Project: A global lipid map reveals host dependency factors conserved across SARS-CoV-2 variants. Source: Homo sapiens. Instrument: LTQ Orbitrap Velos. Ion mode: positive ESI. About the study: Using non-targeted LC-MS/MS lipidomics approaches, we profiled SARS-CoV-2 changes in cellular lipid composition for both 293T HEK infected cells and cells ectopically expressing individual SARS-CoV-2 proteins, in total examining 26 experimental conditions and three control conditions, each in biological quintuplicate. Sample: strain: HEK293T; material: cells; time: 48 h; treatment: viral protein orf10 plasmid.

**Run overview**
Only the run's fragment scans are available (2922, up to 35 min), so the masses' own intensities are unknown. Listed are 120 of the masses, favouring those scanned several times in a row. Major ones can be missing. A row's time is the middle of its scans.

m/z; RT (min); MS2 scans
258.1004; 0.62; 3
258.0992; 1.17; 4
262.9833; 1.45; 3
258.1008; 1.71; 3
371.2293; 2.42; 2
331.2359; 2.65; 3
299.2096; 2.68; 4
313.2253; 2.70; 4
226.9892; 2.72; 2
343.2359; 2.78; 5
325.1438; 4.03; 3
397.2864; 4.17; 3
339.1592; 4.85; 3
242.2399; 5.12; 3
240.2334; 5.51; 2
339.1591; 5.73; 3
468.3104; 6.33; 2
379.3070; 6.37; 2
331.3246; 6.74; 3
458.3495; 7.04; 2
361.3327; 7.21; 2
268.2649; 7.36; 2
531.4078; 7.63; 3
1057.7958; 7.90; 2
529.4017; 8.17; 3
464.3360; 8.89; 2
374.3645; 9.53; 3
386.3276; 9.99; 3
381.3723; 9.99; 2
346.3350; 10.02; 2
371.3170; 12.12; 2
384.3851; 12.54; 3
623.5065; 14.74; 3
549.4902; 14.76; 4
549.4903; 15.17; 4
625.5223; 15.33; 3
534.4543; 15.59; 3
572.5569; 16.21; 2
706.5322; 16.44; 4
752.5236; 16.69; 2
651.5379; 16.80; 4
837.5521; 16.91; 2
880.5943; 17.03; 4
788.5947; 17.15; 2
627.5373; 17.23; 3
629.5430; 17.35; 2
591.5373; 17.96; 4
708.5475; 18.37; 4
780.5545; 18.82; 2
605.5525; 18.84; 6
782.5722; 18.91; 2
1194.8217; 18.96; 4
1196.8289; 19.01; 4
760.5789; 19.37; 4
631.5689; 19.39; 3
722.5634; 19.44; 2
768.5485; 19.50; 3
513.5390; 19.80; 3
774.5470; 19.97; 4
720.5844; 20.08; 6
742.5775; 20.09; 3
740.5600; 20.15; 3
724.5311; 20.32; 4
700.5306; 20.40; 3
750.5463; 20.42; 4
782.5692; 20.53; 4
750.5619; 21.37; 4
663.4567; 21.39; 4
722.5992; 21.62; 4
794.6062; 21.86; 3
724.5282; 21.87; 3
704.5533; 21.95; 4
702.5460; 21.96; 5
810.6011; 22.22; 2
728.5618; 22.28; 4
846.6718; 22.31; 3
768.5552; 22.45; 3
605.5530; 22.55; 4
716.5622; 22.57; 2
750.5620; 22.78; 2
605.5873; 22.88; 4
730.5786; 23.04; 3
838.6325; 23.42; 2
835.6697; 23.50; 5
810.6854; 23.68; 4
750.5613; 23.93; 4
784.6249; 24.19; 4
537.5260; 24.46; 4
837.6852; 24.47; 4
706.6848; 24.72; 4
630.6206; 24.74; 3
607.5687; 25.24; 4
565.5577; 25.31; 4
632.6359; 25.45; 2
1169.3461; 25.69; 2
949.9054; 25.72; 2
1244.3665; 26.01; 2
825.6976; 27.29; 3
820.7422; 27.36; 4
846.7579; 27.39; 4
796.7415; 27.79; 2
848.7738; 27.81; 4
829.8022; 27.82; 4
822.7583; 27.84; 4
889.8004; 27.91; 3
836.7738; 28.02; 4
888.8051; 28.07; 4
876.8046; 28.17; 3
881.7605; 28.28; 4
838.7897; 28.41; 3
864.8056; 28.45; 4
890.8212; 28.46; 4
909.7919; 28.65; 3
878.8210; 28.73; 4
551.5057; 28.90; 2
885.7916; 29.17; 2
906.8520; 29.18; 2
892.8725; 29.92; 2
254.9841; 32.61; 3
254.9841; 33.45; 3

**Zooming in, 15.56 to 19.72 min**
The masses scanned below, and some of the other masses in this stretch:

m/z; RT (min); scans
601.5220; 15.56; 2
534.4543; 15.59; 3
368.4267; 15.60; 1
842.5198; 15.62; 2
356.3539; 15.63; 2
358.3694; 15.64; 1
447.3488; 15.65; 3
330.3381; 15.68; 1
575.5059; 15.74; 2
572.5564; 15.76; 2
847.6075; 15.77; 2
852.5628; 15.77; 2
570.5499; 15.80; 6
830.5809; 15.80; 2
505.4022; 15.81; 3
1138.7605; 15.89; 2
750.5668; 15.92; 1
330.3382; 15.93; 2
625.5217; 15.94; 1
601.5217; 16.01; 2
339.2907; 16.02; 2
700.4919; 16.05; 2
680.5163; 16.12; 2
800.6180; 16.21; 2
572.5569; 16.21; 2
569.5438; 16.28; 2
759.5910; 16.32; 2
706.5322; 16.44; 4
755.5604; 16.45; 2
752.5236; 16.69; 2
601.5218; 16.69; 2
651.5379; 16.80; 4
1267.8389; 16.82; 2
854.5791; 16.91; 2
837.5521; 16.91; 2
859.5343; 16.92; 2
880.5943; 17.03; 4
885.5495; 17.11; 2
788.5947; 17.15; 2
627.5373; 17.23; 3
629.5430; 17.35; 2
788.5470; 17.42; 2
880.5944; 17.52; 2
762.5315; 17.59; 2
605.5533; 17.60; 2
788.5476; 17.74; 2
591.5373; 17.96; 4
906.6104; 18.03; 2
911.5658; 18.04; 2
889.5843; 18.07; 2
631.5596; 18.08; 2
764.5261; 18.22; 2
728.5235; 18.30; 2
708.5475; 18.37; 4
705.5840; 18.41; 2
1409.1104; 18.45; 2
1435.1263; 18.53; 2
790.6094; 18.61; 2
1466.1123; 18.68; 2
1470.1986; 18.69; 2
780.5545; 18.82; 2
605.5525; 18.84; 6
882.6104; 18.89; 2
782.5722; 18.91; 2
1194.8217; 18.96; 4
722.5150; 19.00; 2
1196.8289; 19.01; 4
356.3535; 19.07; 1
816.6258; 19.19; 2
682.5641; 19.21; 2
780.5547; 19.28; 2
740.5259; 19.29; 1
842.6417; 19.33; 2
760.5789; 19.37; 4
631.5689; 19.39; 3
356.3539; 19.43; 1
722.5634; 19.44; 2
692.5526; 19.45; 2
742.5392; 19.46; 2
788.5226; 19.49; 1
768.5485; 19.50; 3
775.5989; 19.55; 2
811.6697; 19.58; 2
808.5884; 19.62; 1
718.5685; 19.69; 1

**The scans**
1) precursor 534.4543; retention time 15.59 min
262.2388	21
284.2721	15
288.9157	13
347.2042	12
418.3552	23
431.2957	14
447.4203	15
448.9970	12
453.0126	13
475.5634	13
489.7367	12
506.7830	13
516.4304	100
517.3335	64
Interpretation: Tentative composition C33H60NO4+. Some main peaks are unassigned, so the spectrum may be mixed.

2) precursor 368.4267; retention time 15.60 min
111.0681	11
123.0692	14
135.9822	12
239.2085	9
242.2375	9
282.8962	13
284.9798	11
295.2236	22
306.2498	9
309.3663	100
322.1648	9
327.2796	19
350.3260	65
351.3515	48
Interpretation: Tentative composition C25H54N+. Some main peaks are unassigned, so the spectrum may be mixed.

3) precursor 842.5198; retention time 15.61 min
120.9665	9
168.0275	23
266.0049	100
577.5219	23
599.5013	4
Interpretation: Tentative composition C42H78NNaO12P+.
Fragment ions:
  577.5219 = C37H69O4+
  266.0049 = C5H10NNaO8P+
  168.0275 = C5H7NNaO4+

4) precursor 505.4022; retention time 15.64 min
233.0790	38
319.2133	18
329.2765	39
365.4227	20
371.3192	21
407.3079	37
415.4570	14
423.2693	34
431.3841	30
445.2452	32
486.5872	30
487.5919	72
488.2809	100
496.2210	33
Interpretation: Tentative composition C30H53N2O4+. This scan alone may not settle the call. Some main peaks are unassigned, so the spectrum may be mixed.

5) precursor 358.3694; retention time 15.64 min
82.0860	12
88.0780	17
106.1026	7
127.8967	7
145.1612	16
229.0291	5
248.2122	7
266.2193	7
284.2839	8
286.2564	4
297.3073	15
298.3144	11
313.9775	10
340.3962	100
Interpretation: Tentative composition C22H48NO2+.

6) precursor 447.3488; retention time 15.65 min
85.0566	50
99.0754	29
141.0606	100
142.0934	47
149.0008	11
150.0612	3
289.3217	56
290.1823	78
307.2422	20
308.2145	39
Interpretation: Tentative composition C28H47O4+. This scan alone may not settle the call. Some main peaks are unassigned, so the spectrum may be mixed.

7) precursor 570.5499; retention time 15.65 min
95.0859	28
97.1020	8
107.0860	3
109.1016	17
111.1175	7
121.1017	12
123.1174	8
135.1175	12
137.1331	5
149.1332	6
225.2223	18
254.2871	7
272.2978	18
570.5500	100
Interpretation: Low-mass fragments fit 149.1332 C11H17+, 137.1331 C10H17+, 135.1175 C10H15+, 123.1174 C9H15+, 121.1017 C9H13+, 111.1175 C8H15+, 109.1016 C8H13+, 107.0860 C8H11+, 97.1020 C7H13+, 95.0859 C7H11+.

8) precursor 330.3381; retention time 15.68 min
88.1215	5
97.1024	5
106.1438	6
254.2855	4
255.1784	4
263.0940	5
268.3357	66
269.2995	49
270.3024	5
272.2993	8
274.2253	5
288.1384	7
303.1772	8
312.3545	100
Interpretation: Tentative composition C20H44NO2+. This scan alone may not settle the call. Some main peaks are unassigned, so the spectrum may be mixed.

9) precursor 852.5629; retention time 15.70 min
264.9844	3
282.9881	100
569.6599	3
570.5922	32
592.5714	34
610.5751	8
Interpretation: Tentative composition C43H83NO13P+. This scan alone may not settle the call.

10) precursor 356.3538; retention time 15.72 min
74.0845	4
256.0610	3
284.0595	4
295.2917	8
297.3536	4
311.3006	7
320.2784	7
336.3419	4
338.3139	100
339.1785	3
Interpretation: The ion is C22H46NO2+. Some main peaks are unassigned, so the spectrum may be mixed.

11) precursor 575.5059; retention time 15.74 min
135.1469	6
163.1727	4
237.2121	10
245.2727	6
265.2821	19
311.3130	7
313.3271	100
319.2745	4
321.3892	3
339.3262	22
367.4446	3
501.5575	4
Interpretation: The ion is C37H67O4+. This scan alone may not settle the call. Some main peaks are unassigned, so the spectrum may be mixed.

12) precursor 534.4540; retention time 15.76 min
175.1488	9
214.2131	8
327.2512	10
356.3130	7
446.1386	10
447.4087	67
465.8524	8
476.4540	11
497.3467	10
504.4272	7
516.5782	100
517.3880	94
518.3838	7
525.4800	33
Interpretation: Tentative composition C33H60NO4+. This scan alone may not settle the call. Some main peaks are unassigned, so the spectrum may be mixed.

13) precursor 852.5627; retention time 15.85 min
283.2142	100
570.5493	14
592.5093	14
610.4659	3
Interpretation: Tentative composition C43H83NO13P+. This scan alone may not settle the call.

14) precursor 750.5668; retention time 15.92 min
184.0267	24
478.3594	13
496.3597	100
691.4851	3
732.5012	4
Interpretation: Tentative composition C40H81NO9P+. This scan alone may not settle the call.

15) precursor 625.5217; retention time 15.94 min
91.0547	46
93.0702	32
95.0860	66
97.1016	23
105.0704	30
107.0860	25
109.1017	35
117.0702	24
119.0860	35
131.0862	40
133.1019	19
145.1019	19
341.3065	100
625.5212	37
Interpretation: Tentative composition C41H69O4+.
Fragment ions:
  625.5212 = C41H69O4+ (precursor)
  341.3065 = C21H41O3+
  145.1019 = C11H13+
  133.1019 = C10H13+
  131.0862 = C10H11+
  119.0860 = C9H11+
  117.0702 = C9H9+
  109.1017 = C8H13+
  107.0860 = C8H11+
  105.0704 = C8H9+
  97.1016 = C7H13+
  95.0860 = C7H11+
  93.0702 = C7H9+
  91.0547 = C7H7+

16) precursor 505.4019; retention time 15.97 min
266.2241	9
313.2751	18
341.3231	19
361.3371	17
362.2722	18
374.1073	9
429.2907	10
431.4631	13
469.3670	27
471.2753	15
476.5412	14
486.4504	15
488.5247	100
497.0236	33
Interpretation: Tentative composition C30H53N2O4+. This scan alone may not settle the call. Some main peaks are unassigned, so the spectrum may be mixed.

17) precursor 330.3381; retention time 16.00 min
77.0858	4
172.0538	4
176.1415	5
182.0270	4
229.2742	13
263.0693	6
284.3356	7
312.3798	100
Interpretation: Tentative composition C20H44NO2+. Some main peaks are unassigned, so the spectrum may be mixed.

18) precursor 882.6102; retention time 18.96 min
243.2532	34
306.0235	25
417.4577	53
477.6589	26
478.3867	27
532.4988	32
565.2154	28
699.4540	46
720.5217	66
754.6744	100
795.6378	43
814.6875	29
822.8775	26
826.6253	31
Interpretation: Tentative composition C45H89NO13P+. This ion alone may not settle the call. Some main peaks are unassigned, so the spectrum may be mixed.

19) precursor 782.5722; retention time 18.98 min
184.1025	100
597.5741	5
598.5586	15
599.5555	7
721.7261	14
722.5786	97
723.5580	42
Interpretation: C44H81NO8P+; most likely C44H80NO8P as [M+H]+. No structure assigned. Likely class: Glycerophospholipids. This scan alone may not settle the call.
Fragment ions:
  723.5580 = C42H78NO6P+•
  599.5555 = C37H76O3P+ (C7H5NO5 lost)
  598.5586 = C40H72NO2+ (C4H9O6P lost)

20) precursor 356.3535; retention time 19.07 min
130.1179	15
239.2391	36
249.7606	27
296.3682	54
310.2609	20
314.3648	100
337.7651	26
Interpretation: The ion is C22H46NO2+. Some main peaks are unassigned, so the spectrum may be mixed.

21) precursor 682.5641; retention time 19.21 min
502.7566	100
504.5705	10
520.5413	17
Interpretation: Likely inorganic or metal-containing ion. This scan alone may not settle the call.

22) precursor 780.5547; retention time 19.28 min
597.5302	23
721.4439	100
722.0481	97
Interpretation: The ion is C42H80NNaO8P+. This scan alone may not settle the call. Some main peaks are unassigned, so the spectrum may be mixed.

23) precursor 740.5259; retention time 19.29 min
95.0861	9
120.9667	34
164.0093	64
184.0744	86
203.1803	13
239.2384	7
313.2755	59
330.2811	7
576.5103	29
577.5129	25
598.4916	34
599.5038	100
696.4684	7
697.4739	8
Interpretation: The ion is C41H75NO8P+.

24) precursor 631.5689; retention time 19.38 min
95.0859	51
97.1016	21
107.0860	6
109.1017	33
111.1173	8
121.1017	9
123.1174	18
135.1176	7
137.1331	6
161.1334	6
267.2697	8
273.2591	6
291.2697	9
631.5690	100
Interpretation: C41H75O4+; most likely C41H76O5 as [M+H-H2O]+. No structure assigned. Likely class: Glycerolipids.
Fragment ions:
  631.5690 = C41H75O4+ (precursor)
  291.2697 = C20H35O+
  273.2591 = C20H33+
  267.2697 = C18H35O+
  161.1334 = C12H17+
  137.1331 = C10H17+
  135.1176 = C10H15+
  123.1174 = C9H15+
  121.1017 = C9H13+
  111.1173 = C8H15+
  109.1017 = C8H13+
  107.0860 = C8H11+
  97.1016 = C7H13+
  95.0859 = C7H11+

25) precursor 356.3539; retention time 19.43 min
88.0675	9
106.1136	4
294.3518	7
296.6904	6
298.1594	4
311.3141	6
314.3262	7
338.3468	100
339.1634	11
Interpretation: Tentative composition C22H46NO2+.

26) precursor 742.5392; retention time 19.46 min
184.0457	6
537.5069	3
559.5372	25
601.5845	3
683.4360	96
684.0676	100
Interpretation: Tentative composition C39H78NNaO8P+. This scan alone may not settle the call. Some main peaks are unassigned, so the spectrum may be mixed.

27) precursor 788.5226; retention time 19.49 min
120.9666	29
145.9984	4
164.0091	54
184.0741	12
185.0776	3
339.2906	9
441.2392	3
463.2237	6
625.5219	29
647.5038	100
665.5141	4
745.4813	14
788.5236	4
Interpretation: Tentative composition C43H76NNaO8P+. Likely class: Glycerophospholipids.
Fragment ions:
  788.5236 = C43H76NNaO8P+ (precursor)
  745.4813 = C41H71NaO8P+ (C2H5N lost)
  647.5038 = C41H68NaO4+ (C2H8NO4P lost)
  625.5219 = C41H69O4+ (C2H7NNaO4P lost)
  463.2237 = C23H37NaO6P+
  339.2906 = C21H39O3+
  164.0091 = C2H8NNaO4P+

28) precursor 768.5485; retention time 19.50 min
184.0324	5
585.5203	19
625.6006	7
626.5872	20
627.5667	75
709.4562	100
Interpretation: The ion is C43H77NO8P+. The selected precursor is its M+2 isotope peak.

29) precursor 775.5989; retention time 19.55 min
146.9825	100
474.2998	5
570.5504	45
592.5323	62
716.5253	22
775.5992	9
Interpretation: Tentative composition C42H84N2O8P+. Likely class: Glycerophospholipids. This scan alone may not settle the call.
Fragment ions:
  775.5992 = C42H84N2O8P+ (precursor)
  716.5253 = C39H75NO8P+ (C3H9N lost)
  592.5323 = C37H70NO4+ (C5H14NO4P lost)
  570.5504 = C38H70N2O+•
  474.2998 = C24H45NO6P+

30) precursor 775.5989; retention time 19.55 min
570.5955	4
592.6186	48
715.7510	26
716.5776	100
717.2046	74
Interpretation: Tentative composition C42H84N2O8P+. This scan alone may not settle the call.

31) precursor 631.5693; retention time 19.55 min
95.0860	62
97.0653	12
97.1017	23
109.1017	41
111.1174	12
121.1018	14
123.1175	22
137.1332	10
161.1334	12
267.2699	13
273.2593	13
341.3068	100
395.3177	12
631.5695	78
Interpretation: C41H75O4+; most likely C41H76O5 as [M+H-H2O]+. No structure assigned. Likely class: Glycerolipids.
Fragment ions:
  631.5695 = C41H75O4+ (precursor)
  395.3177 = C24H43O4+
  341.3068 = C21H41O3+
  273.2593 = C20H33+
  267.2699 = C18H35O+
  161.1334 = C12H17+
  137.1332 = C10H17+
  123.1175 = C9H15+
  121.1018 = C9H13+
  111.1174 = C8H15+
  109.1017 = C8H13+
  97.1017 = C7H13+
  97.0653 = C6H9O+
  95.0860 = C7H11+

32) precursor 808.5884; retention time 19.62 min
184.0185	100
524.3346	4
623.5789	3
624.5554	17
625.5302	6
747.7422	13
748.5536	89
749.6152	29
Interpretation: Tentative composition C46H83NO8P+. Some main peaks are unassigned, so the spectrum may be mixed.

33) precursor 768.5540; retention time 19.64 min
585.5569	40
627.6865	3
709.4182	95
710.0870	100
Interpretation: Tentative composition C41H80NNaO8P+. This scan alone may not settle the call. Some main peaks are unassigned, so the spectrum may be mixed.

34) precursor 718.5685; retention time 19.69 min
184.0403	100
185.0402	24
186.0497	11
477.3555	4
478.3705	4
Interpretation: Tentative composition C40H79NO7P+. The selected precursor is its M+2 isotope peak.

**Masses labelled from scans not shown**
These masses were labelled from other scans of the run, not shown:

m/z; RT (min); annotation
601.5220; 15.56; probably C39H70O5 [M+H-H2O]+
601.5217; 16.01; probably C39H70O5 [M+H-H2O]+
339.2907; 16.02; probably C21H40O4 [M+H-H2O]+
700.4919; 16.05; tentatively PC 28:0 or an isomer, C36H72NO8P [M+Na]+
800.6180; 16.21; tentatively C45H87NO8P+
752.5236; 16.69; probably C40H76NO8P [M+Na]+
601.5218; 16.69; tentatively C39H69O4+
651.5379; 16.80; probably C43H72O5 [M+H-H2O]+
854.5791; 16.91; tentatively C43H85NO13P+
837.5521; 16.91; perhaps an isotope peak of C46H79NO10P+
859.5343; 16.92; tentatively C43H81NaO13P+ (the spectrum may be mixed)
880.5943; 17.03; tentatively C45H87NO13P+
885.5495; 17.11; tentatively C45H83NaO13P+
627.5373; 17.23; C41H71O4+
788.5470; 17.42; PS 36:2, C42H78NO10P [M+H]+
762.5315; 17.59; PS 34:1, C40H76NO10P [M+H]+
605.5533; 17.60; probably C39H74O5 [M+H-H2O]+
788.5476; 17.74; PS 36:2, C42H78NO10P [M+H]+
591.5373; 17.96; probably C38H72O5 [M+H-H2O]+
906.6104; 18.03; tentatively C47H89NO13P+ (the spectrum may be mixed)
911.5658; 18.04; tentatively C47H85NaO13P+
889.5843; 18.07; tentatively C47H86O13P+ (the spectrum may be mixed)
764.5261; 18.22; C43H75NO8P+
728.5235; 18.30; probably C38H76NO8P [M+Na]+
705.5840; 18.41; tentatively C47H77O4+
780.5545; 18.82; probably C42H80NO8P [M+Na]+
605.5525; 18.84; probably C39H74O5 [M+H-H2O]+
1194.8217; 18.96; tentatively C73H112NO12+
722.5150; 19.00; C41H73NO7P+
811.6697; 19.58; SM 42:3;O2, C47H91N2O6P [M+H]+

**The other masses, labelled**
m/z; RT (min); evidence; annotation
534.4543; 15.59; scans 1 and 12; tentatively C33H60NO4+ (the spectrum may be mixed)
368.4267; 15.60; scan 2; tentatively C25H54N+ (the spectrum may be mixed)
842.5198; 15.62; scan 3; tentatively C42H78NNaO12P+
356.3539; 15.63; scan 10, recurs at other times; probably C22H46NO2+ (the spectrum may be mixed) (perhaps background, or a peak's tail)
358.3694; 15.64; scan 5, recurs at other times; tentatively C22H48NO2+ (perhaps background, or a peak's tail)
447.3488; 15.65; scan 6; tentatively C28H47O4+ (the spectrum may be mixed)
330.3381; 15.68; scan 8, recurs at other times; tentatively C20H44NO2+ (the spectrum may be mixed) (perhaps background, or a peak's tail)
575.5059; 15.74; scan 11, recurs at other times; probably C37H67O4+ (the spectrum may be mixed) (perhaps background, or a peak's tail)
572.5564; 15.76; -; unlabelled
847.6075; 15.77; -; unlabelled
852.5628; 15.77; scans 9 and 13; tentatively C43H83NO13P+
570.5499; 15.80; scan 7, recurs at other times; unlabelled (perhaps background, or a peak's tail)
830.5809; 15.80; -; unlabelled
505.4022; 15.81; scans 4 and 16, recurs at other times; tentatively C30H53N2O4+ (the spectrum may be mixed) (perhaps background, or a peak's tail)
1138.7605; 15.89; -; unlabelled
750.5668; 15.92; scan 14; tentatively C40H81NO9P+
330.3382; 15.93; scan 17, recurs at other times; tentatively C20H44NO2+ (the spectrum may be mixed) (perhaps background, or a peak's tail)
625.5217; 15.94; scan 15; tentatively C41H69O4+
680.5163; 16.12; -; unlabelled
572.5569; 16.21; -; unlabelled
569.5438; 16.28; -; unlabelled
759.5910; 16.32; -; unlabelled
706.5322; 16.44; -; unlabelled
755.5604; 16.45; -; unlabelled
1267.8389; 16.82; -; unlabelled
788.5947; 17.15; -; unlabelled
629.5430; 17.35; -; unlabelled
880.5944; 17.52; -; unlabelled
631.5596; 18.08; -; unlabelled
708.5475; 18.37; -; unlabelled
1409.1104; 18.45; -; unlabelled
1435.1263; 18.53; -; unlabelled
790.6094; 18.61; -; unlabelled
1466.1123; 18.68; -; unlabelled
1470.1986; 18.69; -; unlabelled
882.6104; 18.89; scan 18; tentatively C45H89NO13P+ (the spectrum may be mixed)
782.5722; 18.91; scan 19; probably C44H80NO8P [M+H]+
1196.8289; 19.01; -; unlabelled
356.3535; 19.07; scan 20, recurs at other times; probably C22H46NO2+ (the spectrum may be mixed) (perhaps background, or a peak's tail)
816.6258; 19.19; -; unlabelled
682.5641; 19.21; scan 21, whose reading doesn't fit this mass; unlabelled
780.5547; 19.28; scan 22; probably C42H80NNaO8P+ (the spectrum may be mixed)
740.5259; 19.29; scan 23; probably C41H75NO8P+
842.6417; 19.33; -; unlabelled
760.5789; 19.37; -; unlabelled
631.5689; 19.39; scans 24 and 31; probably C41H76O5 [M+H-H2O]+
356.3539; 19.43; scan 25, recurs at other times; tentatively C22H46NO2+ (perhaps background, or a peak's tail)
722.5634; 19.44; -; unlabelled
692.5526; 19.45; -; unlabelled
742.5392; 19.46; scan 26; tentatively C39H78NNaO8P+ (the spectrum may be mixed)
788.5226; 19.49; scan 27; tentatively C43H76NNaO8P+
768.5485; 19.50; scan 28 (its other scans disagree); perhaps an isotope peak of C43H77NO8P+
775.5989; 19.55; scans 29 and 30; tentatively C42H84N2O8P+
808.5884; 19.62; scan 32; tentatively C46H83NO8P+ (the spectrum may be mixed)
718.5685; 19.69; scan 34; perhaps an isotope peak of C40H79NO7P+